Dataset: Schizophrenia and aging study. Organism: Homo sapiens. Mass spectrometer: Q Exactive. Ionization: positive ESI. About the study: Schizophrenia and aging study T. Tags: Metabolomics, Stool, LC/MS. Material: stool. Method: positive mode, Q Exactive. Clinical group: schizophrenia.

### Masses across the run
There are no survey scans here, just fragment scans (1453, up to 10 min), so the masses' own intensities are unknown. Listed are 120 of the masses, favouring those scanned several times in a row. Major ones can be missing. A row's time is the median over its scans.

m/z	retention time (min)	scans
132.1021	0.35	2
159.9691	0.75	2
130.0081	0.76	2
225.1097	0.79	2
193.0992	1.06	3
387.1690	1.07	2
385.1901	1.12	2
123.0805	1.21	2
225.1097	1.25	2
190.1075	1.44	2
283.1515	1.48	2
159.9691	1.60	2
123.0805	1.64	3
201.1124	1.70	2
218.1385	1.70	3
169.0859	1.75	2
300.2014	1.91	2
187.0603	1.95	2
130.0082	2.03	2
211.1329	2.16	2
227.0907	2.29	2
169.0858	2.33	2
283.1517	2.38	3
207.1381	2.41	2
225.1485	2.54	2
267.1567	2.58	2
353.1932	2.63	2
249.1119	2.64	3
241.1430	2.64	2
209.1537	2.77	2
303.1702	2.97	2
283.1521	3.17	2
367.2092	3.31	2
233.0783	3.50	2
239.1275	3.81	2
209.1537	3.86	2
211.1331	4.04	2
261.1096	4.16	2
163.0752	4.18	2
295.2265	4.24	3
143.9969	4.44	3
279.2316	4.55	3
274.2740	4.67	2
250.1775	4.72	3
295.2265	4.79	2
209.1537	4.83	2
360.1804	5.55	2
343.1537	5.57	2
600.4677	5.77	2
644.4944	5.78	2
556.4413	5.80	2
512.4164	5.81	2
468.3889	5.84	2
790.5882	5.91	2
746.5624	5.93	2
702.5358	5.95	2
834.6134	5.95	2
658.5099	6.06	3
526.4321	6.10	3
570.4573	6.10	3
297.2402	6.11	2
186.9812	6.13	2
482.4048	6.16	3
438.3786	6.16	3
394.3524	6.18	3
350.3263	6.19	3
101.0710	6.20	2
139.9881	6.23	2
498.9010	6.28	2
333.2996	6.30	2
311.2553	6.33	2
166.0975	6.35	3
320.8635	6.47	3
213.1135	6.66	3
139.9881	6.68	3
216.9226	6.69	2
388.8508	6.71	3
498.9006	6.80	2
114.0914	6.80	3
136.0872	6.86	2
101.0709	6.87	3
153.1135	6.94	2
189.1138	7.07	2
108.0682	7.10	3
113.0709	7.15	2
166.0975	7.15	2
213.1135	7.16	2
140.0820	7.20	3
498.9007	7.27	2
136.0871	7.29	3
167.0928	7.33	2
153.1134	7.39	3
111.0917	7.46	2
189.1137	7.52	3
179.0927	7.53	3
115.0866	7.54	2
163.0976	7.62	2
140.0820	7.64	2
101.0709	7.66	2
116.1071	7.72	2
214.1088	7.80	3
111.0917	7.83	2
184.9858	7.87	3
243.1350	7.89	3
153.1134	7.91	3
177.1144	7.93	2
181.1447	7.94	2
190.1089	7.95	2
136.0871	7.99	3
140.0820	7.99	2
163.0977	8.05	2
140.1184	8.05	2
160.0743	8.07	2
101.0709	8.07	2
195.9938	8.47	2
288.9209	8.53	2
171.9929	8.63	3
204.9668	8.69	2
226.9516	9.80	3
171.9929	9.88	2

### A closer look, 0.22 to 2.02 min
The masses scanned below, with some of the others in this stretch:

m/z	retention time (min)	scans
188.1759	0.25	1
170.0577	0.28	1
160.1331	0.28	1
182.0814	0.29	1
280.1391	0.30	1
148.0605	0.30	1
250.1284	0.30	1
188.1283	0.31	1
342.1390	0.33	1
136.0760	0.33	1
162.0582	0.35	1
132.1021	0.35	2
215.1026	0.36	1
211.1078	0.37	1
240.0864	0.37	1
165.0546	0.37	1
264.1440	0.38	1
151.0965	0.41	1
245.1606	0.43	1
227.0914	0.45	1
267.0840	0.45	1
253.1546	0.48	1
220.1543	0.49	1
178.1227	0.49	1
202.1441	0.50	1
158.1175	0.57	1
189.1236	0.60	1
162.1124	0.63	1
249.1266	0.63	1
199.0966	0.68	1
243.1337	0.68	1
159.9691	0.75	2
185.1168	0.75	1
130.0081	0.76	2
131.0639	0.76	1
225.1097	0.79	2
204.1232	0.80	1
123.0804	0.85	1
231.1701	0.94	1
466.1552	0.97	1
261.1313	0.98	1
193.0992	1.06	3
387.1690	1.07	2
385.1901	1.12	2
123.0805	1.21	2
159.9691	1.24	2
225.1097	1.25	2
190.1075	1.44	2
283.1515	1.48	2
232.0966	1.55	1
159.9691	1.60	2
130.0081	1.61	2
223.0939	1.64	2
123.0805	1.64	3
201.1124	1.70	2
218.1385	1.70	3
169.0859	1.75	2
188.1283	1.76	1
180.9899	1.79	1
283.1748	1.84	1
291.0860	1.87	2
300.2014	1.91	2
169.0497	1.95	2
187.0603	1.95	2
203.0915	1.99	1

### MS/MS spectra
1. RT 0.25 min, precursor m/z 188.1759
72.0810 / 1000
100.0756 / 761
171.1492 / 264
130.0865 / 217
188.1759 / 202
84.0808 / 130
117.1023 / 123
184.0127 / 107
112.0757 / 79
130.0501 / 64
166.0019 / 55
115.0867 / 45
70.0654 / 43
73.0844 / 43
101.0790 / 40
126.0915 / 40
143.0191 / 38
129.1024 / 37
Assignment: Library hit: N1-Acetylspermidine; C9H21N3O; [M+H]+; C(CCN)CNCCCNC(C)=O. No standard was run, so an isomer is possible. Compound class: Carboximidic acids and derivatives.
Peaks: m/z 70.0654 C4H8N+; m/z 72.0810 C4H10N+ (*CCCCN); m/z 84.0808 C5H10N+; m/z 100.0756 C5H10NO+ (*CCCNC(C)=O); m/z 117.1023 C5H13N2O+ (*NCCCNC(C)=O); m/z 129.1024 C6H13N2O+ (*CNCCCNC(C)=O); m/z 171.1492 C9H19N2O+ (loss of NH3); m/z 188.1759 C9H22N3O+ (precursor)

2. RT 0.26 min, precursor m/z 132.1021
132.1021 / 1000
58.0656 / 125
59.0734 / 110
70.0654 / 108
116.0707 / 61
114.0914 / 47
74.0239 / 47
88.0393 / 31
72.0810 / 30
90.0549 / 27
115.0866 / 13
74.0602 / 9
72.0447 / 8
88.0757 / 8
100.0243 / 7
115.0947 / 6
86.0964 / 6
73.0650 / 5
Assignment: Ion C6H14NO2+, likely [M+H]+ of C6H13NO2; structure open. Estimated probability 0.79.
Chance of each structure: 6% Leucine, CC(C)CC(N)C(=O)O as [M+H]+; 4% Alanine betaine, CC(C(=O)[O-])[N+](C)(C)C as [M+H]+; 3% 2-hydroxy-4,4-dimethylmorpholin-4-ium, C[N+]1(C)CCOC(O)C1 as [M]+; 87% none of these
Peaks: m/z 58.0656 C3H8N+ (loss of C3H6O2); m/z 70.0654 C4H8N+ (loss of C2H6O2); m/z 72.0447 C3H6NO+ (loss of C3H8O); m/z 72.0810 C4H10N+ (loss of C2H4O2); m/z 73.0650 C4H9O+ (loss of C2H5NO); m/z 74.0239 C2H4NO2+ (loss of C4H10); m/z 74.0602 C3H8NO+ (loss of C3H6O); m/z 86.0964 C5H12N+ (loss of CH2O2); m/z 88.0393 C3H6NO2+ (loss of C3H8); m/z 88.0757 C4H10NO+ (loss of C2H4O); m/z 90.0549 C3H8NO2+ (loss of C3H6); m/z 114.0914 C6H12NO+ (loss of H2O); m/z 116.0707 C5H10NO2+ (loss of CH4); m/z 132.1021 C6H14NO2+ (precursor)

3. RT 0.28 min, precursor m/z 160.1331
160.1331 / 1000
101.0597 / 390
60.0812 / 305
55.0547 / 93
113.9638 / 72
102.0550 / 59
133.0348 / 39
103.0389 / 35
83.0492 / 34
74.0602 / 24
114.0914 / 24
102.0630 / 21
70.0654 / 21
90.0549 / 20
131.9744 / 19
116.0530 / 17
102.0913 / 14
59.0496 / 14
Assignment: Composition C8H18NO2+; not identified further. Estimated probability 1.00.
Peaks: m/z 55.0547 C4H7+; m/z 60.0812 C3H10N+; m/z 70.0654 C4H8N+ (loss of C4H10O2); m/z 74.0602 C3H8NO+ (loss of C5H10O); m/z 83.0492 C5H7O+; m/z 90.0549 C3H8NO2+ (loss of C5H10); m/z 101.0597 C5H9O2+ (loss of C3H9N); m/z 102.0550 C4H8NO2+ (loss of C4H10); m/z 114.0914 C6H12NO+ (loss of C2H6O); m/z 160.1331 C8H18NO2+ (precursor)

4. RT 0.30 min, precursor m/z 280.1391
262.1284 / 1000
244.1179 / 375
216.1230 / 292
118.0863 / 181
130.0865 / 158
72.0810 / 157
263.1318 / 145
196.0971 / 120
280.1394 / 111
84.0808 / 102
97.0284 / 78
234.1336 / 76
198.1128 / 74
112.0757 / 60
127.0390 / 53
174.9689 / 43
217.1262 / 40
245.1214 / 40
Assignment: Ion C11H22NO7+, likely [M+H]+ of C11H21NO7; structure open. Estimated probability 0.99. Likely class: Carboxylic acids and derivatives.
Chance of each structure for C11H21NO7 [M+H]+: 16% N-(1-Deoxy-1-fructosyl)valine, CC(C)C(NCC1(O)OC(CO)C(O)C1O)C(=O)O; 8% CC(C)C(NCC(=O)C(O)C(O)C(O)CO)C(=O)O; 7% N-(1-deoxy-fructopyranos-1-yl)-valine betaine, CC(C)C(NCC1(O)OCC(O)C(O)C1O)C(=O)O; 69% none of these
Peaks: m/z 72.0810 C4H10N+; m/z 84.0808 C5H10N+; m/z 97.0284 C5H5O2+; m/z 112.0757 C6H10NO+; m/z 118.0863 C5H12NO2+; m/z 127.0390 C6H7O3+; m/z 130.0865 C6H12NO2+; m/z 196.0971 C10H14NO3+; m/z 198.1128 C10H16NO3+; m/z 216.1230 C10H18NO4+ (loss of CH2O2 + H2O); m/z 234.1336 C10H20NO5+ (loss of CH2O2); m/z 244.1179 C11H18NO5+ (loss of 2 H2O); m/z 262.1284 C11H20NO6+ (loss of H2O); m/z 280.1394 C11H22NO7+ (precursor)

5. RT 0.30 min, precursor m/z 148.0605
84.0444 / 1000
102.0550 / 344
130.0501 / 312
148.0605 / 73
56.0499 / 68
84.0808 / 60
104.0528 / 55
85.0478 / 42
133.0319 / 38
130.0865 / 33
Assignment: [M+H]+, C5H9NO4, NC(CCC(=O)O)C(=O)O, glutamic acid [level 2]. Class: Organic acids and derivatives > Carboxylic acids and derivatives.
Peaks: m/z 56.0499 C3H6N+ (loss of C2H4O4); m/z 84.0444 C4H6NO+ (loss of CH2O2 + H2O); m/z 102.0550 C4H8NO2+ (loss of CH2O2); m/z 130.0501 C5H8NO3+ (loss of H2O); m/z 148.0605 C5H10NO4+ (precursor)

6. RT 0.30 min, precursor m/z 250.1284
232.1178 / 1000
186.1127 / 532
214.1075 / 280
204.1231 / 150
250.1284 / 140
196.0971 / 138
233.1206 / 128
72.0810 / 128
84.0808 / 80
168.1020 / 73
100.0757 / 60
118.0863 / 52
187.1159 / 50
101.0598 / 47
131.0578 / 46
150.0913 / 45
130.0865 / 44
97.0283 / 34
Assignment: Ion C10H20NO6+, likely [M+H]+ of C10H19NO6; structure open. Estimated probability 0.98. Likely class: Carboxylic acids and derivatives.
Chance of each structure for C10H19NO6 [M+H]+: 14% CC(C)C(NCC1(O)OCC(O)C1O)C(=O)O (in silico); 13% CC(C)C(NCC(=O)C(O)C(O)CO)C(=O)O; 4% O=C(O)CCCCNCC1(O)OCC(O)C1O; 69% none of these
Peaks: m/z 72.0810 C4H10N+; m/z 84.0808 C5H10N+; m/z 100.0757 C5H10NO+; m/z 101.0598 C5H9O2+; m/z 118.0863 C5H12NO2+; m/z 130.0865 C6H12NO2+; m/z 150.0913 C9H12NO+; m/z 168.1020 C9H14NO2+; m/z 186.1127 C9H16NO3+ (loss of CH2O2 + H2O); m/z 196.0971 C10H14NO3+ (loss of 3 H2O); m/z 204.1231 C9H18NO4+ (loss of CH2O2); m/z 214.1075 C10H16NO4+ (loss of 2 H2O); m/z 232.1178 C10H18NO5+ (loss of H2O); m/z 250.1284 C10H20NO6+ (precursor)

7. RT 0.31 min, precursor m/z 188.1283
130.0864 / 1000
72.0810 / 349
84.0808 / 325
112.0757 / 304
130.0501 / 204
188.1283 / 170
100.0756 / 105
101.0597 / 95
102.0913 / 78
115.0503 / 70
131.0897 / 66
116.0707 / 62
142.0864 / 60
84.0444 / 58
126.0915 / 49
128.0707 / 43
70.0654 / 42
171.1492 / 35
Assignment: Ion C9H18NO3+, likely [M+H]+ of C9H17NO3; structure open. Estimated probability 0.86.
Peaks: m/z 70.0654 C4H8N+; m/z 72.0810 C4H10N+; m/z 84.0444 C4H6NO+; m/z 84.0808 C5H10N+; m/z 100.0756 C5H10NO+ (loss of C4H8O2); m/z 101.0597 C5H9O2+ (loss of C4H9NO); m/z 102.0913 C5H12NO+ (loss of C4H6O2); m/z 112.0757 C6H10NO+ (loss of C3H8O2); m/z 116.0707 C5H10NO2+ (loss of C4H8O); m/z 126.0915 C7H12NO+ (loss of C2H6O2); m/z 128.0707 C6H10NO2+ (loss of C3H8O); m/z 130.0501 C5H8NO3+ (loss of C4H10); m/z 130.0864 C6H12NO2+ (loss of C3H6O); m/z 142.0864 C7H12NO2+ (loss of C2H6O); m/z 188.1283 C9H18NO3+ (precursor)

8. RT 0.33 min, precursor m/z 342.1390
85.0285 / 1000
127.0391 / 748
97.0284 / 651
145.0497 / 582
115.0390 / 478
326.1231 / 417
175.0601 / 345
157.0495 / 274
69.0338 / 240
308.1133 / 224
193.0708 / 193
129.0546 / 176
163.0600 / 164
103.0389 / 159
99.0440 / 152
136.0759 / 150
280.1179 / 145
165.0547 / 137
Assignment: Ion C12H24NO10+, likely [M+NH4]+ of C12H20O10; structure open. Estimated probability 0.99.
Peaks: m/z 69.0338 C4H5O+; m/z 85.0285 C4H5O2+; m/z 97.0284 C5H5O2+; m/z 99.0440 C5H7O2+; m/z 103.0389 C4H7O3+; m/z 115.0390 C5H7O3+; m/z 127.0391 C6H7O3+; m/z 129.0546 C6H9O3+; m/z 145.0497 C6H9O4+; m/z 157.0495 C7H9O4+; m/z 163.0600 C6H11O5+; m/z 165.0547 C9H9O3+; m/z 175.0601 C7H11O5+; m/z 193.0708 C7H13O6+

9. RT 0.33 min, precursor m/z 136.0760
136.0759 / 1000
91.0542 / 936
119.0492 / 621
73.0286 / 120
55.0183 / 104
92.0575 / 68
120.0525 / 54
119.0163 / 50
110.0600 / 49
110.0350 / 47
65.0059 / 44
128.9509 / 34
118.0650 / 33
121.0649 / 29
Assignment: Composition C8H10NO+; not identified further. May be an in-source fragment. Estimated probability 1.00.
Peaks: m/z 55.0183 C3H3O+ (loss of C5H7N); m/z 91.0542 C7H7+ (loss of CH3NO); m/z 110.0600 C6H8NO+ (loss of C2H2); m/z 119.0492 C8H7O+ (loss of NH3); m/z 136.0759 C8H10NO+ (precursor)

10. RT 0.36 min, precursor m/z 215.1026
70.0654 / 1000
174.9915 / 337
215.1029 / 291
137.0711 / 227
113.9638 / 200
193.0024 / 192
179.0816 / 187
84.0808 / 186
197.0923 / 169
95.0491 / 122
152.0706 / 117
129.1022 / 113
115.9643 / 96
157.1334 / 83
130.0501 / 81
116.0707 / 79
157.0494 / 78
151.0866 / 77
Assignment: Composition C9H15N2O4+; not identified further. Estimated probability 0.98. Likely class: Carboxylic acids and derivatives.
Chance of each structure: 7% N2-Succinyl-ornithine, NCCCC(NC(=O)CCC(=O)O)C(=O)O as [M+H-H2O]+; 4% CC(=O)C(N)C(=O)N1CCCC1C(=O)O as [M+H]+ (in silico); 89% none of these
Peaks: m/z 70.0654 C4H8N+; m/z 84.0808 C5H10N+; m/z 95.0491 C6H7O+; m/z 116.0707 C5H10NO2+ (loss of C4H5NO2); m/z 129.1022 C6H13N2O+ (loss of C3H2O3); m/z 130.0501 C5H8NO3+ (loss of C4H7NO); m/z 137.0711 C7H9N2O+ (loss of C2H6O3); m/z 151.0866 C8H11N2O+ (loss of CH2O2 + H2O); m/z 152.0706 C8H10NO2+ (loss of CH5NO2); m/z 157.0494 C7H9O4+ (loss of C2H6N2); m/z 179.0816 C9H11N2O2+ (loss of 2 H2O); m/z 197.0923 C9H13N2O3+ (loss of H2O); m/z 215.1029 C9H15N2O4+ (precursor)

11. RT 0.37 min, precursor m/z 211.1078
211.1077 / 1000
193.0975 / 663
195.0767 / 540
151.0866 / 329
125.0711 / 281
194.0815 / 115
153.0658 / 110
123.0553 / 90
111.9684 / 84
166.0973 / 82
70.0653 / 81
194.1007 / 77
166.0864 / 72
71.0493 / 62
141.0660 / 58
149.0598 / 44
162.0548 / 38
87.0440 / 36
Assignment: Composition C10H15N2O3+; not identified further. Estimated probability 0.96.
Peaks: m/z 70.0653 C4H8N+; m/z 71.0493 C4H7O+; m/z 87.0440 C4H7O2+; m/z 123.0553 C6H7N2O+ (loss of C4H8O2); m/z 125.0711 C6H9N2O+ (loss of C4H6O2); m/z 141.0660 C6H9N2O2+ (loss of C4H6O); m/z 149.0598 C9H9O2+ (loss of CH6N2O); m/z 151.0866 C8H11N2O+ (loss of C2H4O2); m/z 153.0658 C7H9N2O2+ (loss of C3H6O); m/z 162.0548 C9H8NO2+; m/z 166.0864 C9H12NO2+ (loss of CH3NO); m/z 193.0975 C10H13N2O2+ (loss of H2O); m/z 194.0815 C10H12NO3+ (loss of NH3); m/z 195.0767 C9H11N2O3+ (loss of CH4); m/z 211.1077 C10H15N2O3+ (precursor)

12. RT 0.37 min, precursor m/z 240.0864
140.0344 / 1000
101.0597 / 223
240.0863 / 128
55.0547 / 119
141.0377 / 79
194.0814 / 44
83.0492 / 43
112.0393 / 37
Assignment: Ion C11H14NO5+, likely [M+H]+ of C11H13NO5; structure open. Estimated probability 0.94. Likely class: Pyridines and derivatives.
Peaks: m/z 55.0547 C4H7+; m/z 83.0492 C5H7O+; m/z 101.0597 C5H9O2+; m/z 140.0344 C6H6NO3+; m/z 194.0814 C10H12NO3+ (loss of CH2O2); m/z 240.0863 C11H14NO5+ (precursor)

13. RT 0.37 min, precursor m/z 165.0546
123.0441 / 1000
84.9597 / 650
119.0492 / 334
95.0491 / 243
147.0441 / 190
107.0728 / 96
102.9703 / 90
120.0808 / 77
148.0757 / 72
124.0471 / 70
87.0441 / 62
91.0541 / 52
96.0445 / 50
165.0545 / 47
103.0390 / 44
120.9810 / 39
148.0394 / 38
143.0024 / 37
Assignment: Composition C9H9O3+; not identified further. Estimated probability 1.00.
Peaks: m/z 91.0541 C7H7+ (loss of C2H2O3); m/z 95.0491 C6H7O+ (loss of C3H2O2); m/z 119.0492 C8H7O+ (loss of CH2O2); m/z 123.0441 C7H7O2+ (loss of C2H2O); m/z 147.0441 C9H7O2+ (loss of H2O); m/z 165.0545 C9H9O3+ (precursor)

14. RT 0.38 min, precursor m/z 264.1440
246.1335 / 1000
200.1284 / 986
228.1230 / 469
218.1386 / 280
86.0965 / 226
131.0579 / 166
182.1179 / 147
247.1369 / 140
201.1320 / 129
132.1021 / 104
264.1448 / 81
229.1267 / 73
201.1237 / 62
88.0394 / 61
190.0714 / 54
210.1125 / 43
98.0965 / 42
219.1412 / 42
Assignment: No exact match. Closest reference: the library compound, CC(C)CC(NC(C=O)C(O)C(O)C(O)CO)C(=O)O ([M+H]+ 294.1547), shifted by -30.0106 (-CH2O). Likely C11H21NO6, observed as [M+H]+. The link is tentative.
Peaks: m/z 86.0965 C5H12N+; m/z 88.0394 C3H6NO2+; m/z 98.0965 C6H12N+; m/z 132.1021 C6H14NO2+; m/z 182.1179 C10H16NO2+; m/z 190.0714 C7H12NO5+ (loss of C4H10O); m/z 200.1284 C10H18NO3+ (loss of CH2O2 + H2O); m/z 210.1125 C11H16NO3+ (loss of 3 H2O); m/z 218.1386 C10H20NO4+ (loss of CH2O2); m/z 228.1230 C11H18NO4+ (loss of 2 H2O); m/z 246.1335 C11H20NO5+ (loss of H2O); m/z 264.1448 C11H22NO6+ (precursor)

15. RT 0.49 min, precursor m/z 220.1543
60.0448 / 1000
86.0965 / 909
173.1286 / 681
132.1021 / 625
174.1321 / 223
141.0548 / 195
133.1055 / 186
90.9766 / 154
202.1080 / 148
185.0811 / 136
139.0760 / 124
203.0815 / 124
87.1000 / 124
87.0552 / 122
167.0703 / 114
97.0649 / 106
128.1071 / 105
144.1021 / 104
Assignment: Ion C10H22NO4+, likely [M+H]+ of C10H21NO4; structure open. Estimated probability 0.91.
Peaks: m/z 60.0448 C2H6NO+; m/z 86.0965 C5H12N+; m/z 97.0649 C6H9O+; m/z 128.1071 C7H14NO+ (loss of C3H8O3); m/z 132.1021 C6H14NO2+ (loss of C4H8O2); m/z 139.0760 C8H11O2+; m/z 144.1021 C7H14NO2+ (loss of C3H8O2)

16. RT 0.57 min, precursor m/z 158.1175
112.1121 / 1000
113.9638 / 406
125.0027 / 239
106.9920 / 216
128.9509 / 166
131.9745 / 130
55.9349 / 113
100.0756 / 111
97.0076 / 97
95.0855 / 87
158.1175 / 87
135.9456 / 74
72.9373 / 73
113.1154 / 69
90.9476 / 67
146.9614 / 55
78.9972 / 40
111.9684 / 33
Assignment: Ion C8H16NO2+, likely [M+H]+ of C8H15NO2; structure open. Much of the strong signal is not assigned to this ion.

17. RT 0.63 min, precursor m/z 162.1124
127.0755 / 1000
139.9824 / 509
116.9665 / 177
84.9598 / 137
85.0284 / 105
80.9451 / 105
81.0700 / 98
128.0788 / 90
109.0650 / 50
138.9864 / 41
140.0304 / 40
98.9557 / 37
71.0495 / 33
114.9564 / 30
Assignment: Ion C7H16NO3+, likely [M+NH4]+ of C7H12O3; structure open. Estimated probability 0.92.
Peaks: m/z 81.0700 C6H9+; m/z 85.0284 C4H5O2+; m/z 109.0650 C7H9O+ (loss of 2 H2O + NH3); m/z 127.0755 C7H11O2+ (loss of H2O + NH3)

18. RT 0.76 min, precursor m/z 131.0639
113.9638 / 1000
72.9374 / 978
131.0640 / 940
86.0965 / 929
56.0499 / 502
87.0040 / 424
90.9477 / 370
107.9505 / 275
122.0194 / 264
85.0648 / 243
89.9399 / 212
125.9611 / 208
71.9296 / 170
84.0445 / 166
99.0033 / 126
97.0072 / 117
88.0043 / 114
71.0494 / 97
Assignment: Tentative composition C5H11N2S+. This spectrum alone may not be enough to confirm it. Much of the strong signal is not assigned to this ion.

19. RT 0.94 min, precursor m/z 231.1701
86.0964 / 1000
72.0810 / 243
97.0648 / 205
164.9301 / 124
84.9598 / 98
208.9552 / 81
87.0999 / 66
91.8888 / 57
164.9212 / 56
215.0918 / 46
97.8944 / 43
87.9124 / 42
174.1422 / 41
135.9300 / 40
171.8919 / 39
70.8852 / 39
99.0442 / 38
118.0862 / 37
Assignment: Ion C11H23N2O3+, likely [M+H]+ of C11H22N2O3; structure open. Estimated probability 0.98. Likely class: Carboxylic acids and derivatives.
Chance of each structure for C11H22N2O3 [M+H]+: 17% Leucylvaline, CC(C)CC(N)C(=O)NC(C(=O)O)C(C)C; 83% none of these
Peaks: m/z 72.0810 C4H10N+; m/z 86.0964 C5H12N+; m/z 97.0648 C6H9O+

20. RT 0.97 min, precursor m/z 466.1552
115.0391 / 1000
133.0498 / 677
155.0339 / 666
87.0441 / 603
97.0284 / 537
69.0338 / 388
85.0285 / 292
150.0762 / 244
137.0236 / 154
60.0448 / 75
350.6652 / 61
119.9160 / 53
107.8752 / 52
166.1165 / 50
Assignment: Composition C18H28NO13+; not identified further. Estimated probability 1.00.
Peaks: m/z 69.0338 C4H5O+; m/z 85.0285 C4H5O2+; m/z 87.0441 C4H7O2+; m/z 97.0284 C5H5O2+; m/z 115.0391 C5H7O3+; m/z 133.0498 C5H9O4+; m/z 137.0236 C7H5O3+; m/z 150.0762 C5H12NO4+; m/z 155.0339 C7H7O4+

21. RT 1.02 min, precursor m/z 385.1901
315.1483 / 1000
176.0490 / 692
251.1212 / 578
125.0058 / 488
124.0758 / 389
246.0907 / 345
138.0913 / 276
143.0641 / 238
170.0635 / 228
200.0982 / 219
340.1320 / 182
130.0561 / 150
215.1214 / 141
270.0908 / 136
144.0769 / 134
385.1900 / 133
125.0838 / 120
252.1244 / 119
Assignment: Ion C17H29N4O4S+, likely [M+H]+ of C17H28N4O4S; structure open. Estimated probability 0.81.
Peaks: m/z 124.0758 C7H10NO+; m/z 125.0058 C6H5OS+; m/z 138.0913 C8H12NO+; m/z 143.0641 C6H11N2S+; m/z 144.0769 C5H10N3O2+; m/z 170.0635 C8H12NOS+; m/z 215.1214 C10H19N2OS+; m/z 246.0907 C9H16N3O3S+; m/z 251.1212 C13H19N2OS+; m/z 270.0908 C11H16N3O3S+; m/z 315.1483 C13H23N4O3S+ (loss of C4H6O); m/z 340.1320 C15H22N3O4S+ (loss of C2H7N); m/z 385.1900 C17H29N4O4S+ (precursor)

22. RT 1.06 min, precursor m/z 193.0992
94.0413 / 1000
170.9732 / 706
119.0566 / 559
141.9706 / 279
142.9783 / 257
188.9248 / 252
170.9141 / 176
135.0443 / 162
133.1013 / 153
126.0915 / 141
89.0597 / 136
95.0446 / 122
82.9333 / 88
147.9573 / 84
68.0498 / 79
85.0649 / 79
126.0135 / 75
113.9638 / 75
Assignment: By mass alone: 126.0915 C7H12NO+, 89.0597 C4H9O2+, 85.0649 C5H9O+, 68.0498 C4H6N+.

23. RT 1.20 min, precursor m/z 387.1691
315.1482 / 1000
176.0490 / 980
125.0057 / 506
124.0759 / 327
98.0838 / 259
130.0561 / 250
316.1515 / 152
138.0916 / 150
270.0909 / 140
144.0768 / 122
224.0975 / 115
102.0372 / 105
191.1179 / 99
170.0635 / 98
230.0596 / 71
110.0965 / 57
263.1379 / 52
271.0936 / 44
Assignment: By mass alone: 144.0768 C5H10N3O2+, 138.0916 C8H12NO+, 124.0759 C7H10NO+, 110.0965 C7H12N+. Formula candidates: C16H27N4O5S+ 0.17.

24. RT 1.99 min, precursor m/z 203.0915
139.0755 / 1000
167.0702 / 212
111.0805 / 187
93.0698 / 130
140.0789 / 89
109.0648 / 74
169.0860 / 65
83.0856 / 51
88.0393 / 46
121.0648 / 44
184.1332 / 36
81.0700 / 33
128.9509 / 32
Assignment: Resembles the [M+H]+ spectrum of Azelaic acid (O=C(O)CCCCCCCC(=O)O, m/z 189.1121); the precursor differs by +O -H2. Formula C9H14O5, [M+H]+. The link is tentative.
Peaks: m/z 81.0700 C6H9+; m/z 83.0856 C6H11+; m/z 93.0698 C7H9+; m/z 111.0805 C7H11O+ (loss of C2H4O4); m/z 121.0648 C8H9O+; m/z 139.0755 C8H11O2+ (loss of CH2O2 + H2O); m/z 167.0702 C9H11O3+ (loss of 2 H2O)

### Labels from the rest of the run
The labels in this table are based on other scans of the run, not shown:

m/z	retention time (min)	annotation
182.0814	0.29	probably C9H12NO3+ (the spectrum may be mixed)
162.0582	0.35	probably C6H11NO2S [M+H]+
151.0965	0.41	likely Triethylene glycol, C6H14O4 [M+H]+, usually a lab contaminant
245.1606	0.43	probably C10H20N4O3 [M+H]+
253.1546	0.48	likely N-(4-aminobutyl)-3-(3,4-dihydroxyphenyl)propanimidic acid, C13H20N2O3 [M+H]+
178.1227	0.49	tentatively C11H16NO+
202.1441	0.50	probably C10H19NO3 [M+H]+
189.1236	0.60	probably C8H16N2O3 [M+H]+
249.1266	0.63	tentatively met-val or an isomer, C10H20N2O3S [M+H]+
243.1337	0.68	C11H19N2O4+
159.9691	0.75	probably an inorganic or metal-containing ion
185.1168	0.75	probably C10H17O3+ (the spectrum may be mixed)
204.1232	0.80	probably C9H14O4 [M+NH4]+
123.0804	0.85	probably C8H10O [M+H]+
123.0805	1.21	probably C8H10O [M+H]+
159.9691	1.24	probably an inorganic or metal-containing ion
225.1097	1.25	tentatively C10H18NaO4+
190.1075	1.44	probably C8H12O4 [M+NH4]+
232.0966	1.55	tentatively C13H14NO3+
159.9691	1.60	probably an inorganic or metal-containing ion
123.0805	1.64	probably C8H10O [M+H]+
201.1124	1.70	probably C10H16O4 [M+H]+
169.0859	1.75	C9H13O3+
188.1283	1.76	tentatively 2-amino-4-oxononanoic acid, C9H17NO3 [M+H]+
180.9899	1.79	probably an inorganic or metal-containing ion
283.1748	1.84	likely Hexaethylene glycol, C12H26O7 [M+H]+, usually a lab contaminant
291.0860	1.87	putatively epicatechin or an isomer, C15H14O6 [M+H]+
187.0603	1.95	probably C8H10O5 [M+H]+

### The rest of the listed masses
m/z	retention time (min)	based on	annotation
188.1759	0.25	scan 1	putatively N1-Acetylspermidine, C9H21N3O [M+H]+
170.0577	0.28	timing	probably [M+K]+ of the molecule that gives 132.1021 (C6H13NO2)
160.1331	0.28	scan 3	C8H18NO2+
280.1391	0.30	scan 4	probably C11H21NO7 [M+H]+
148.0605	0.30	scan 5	putatively glutamic acid, C5H9NO4 [M+H]+
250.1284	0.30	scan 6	probably C10H19NO6 [M+H]+
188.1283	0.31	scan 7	probably C9H17NO3 [M+H]+
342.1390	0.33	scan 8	probably C12H20O10 [M+NH4]+
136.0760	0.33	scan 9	C8H10NO+
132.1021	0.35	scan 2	probably C6H13NO2 [M+H]+
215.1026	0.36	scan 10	C9H15N2O4+
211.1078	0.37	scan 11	C10H15N2O3+
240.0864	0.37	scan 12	probably C11H13NO5 [M+H]+
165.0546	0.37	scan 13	C9H9O3+
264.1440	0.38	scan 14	probably C11H21NO6 [M+H]+
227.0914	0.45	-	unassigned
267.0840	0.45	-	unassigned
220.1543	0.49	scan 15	probably C10H21NO4 [M+H]+
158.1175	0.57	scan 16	probably C8H15NO2 [M+H]+ (the spectrum may be mixed)
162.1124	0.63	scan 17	probably C7H12O3 [M+NH4]+
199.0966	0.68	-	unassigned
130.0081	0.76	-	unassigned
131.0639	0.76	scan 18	tentatively C5H11N2S+ (the spectrum may be mixed)
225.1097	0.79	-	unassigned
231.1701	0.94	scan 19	probably C11H22N2O3 [M+H]+
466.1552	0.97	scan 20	C18H28NO13+
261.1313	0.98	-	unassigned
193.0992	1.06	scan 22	unassigned
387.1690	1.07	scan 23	unassigned
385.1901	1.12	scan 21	probably C17H28N4O4S [M+H]+
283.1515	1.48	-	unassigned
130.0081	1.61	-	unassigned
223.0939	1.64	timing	probably [M+Na]+ of the molecule that gives 201.1124 (C10H16O4)
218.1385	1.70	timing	probably [M+NH4]+ of the molecule that gives 201.1124 (C10H16O4)
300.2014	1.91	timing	probably [M+NH4]+ of the molecule that gives 283.1748 (likely Hexaethylene glycol), usually a lab contaminant
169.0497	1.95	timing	probably [M+H-H2O]+ of the molecule that gives 187.0603 (C8H10O5)
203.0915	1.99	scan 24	probably C9H14O5 [M+H]+

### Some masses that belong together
- At 0.35 min, 2 masses probably come from one molecule, C6H13NO2: 132.1021 [M+H]+ and 170.0577 [M+K]+.
- At 1.70 min, 3 masses probably come from one molecule, C10H16O4: 201.1124 [M+H]+, 223.0939 [M+Na]+ and 218.1385 [M+NH4]+.
- At 1.84 min, 2 masses probably come from one molecule, likely Hexaethylene glycol (C12H26O7), usually a lab contaminant: 283.1748 [M+H]+ and 300.2014 [M+NH4]+.
- At 1.95 min, 2 masses probably come from one molecule, C8H10O5: 187.0603 [M+H]+ and 169.0497 [M+H-H2O]+.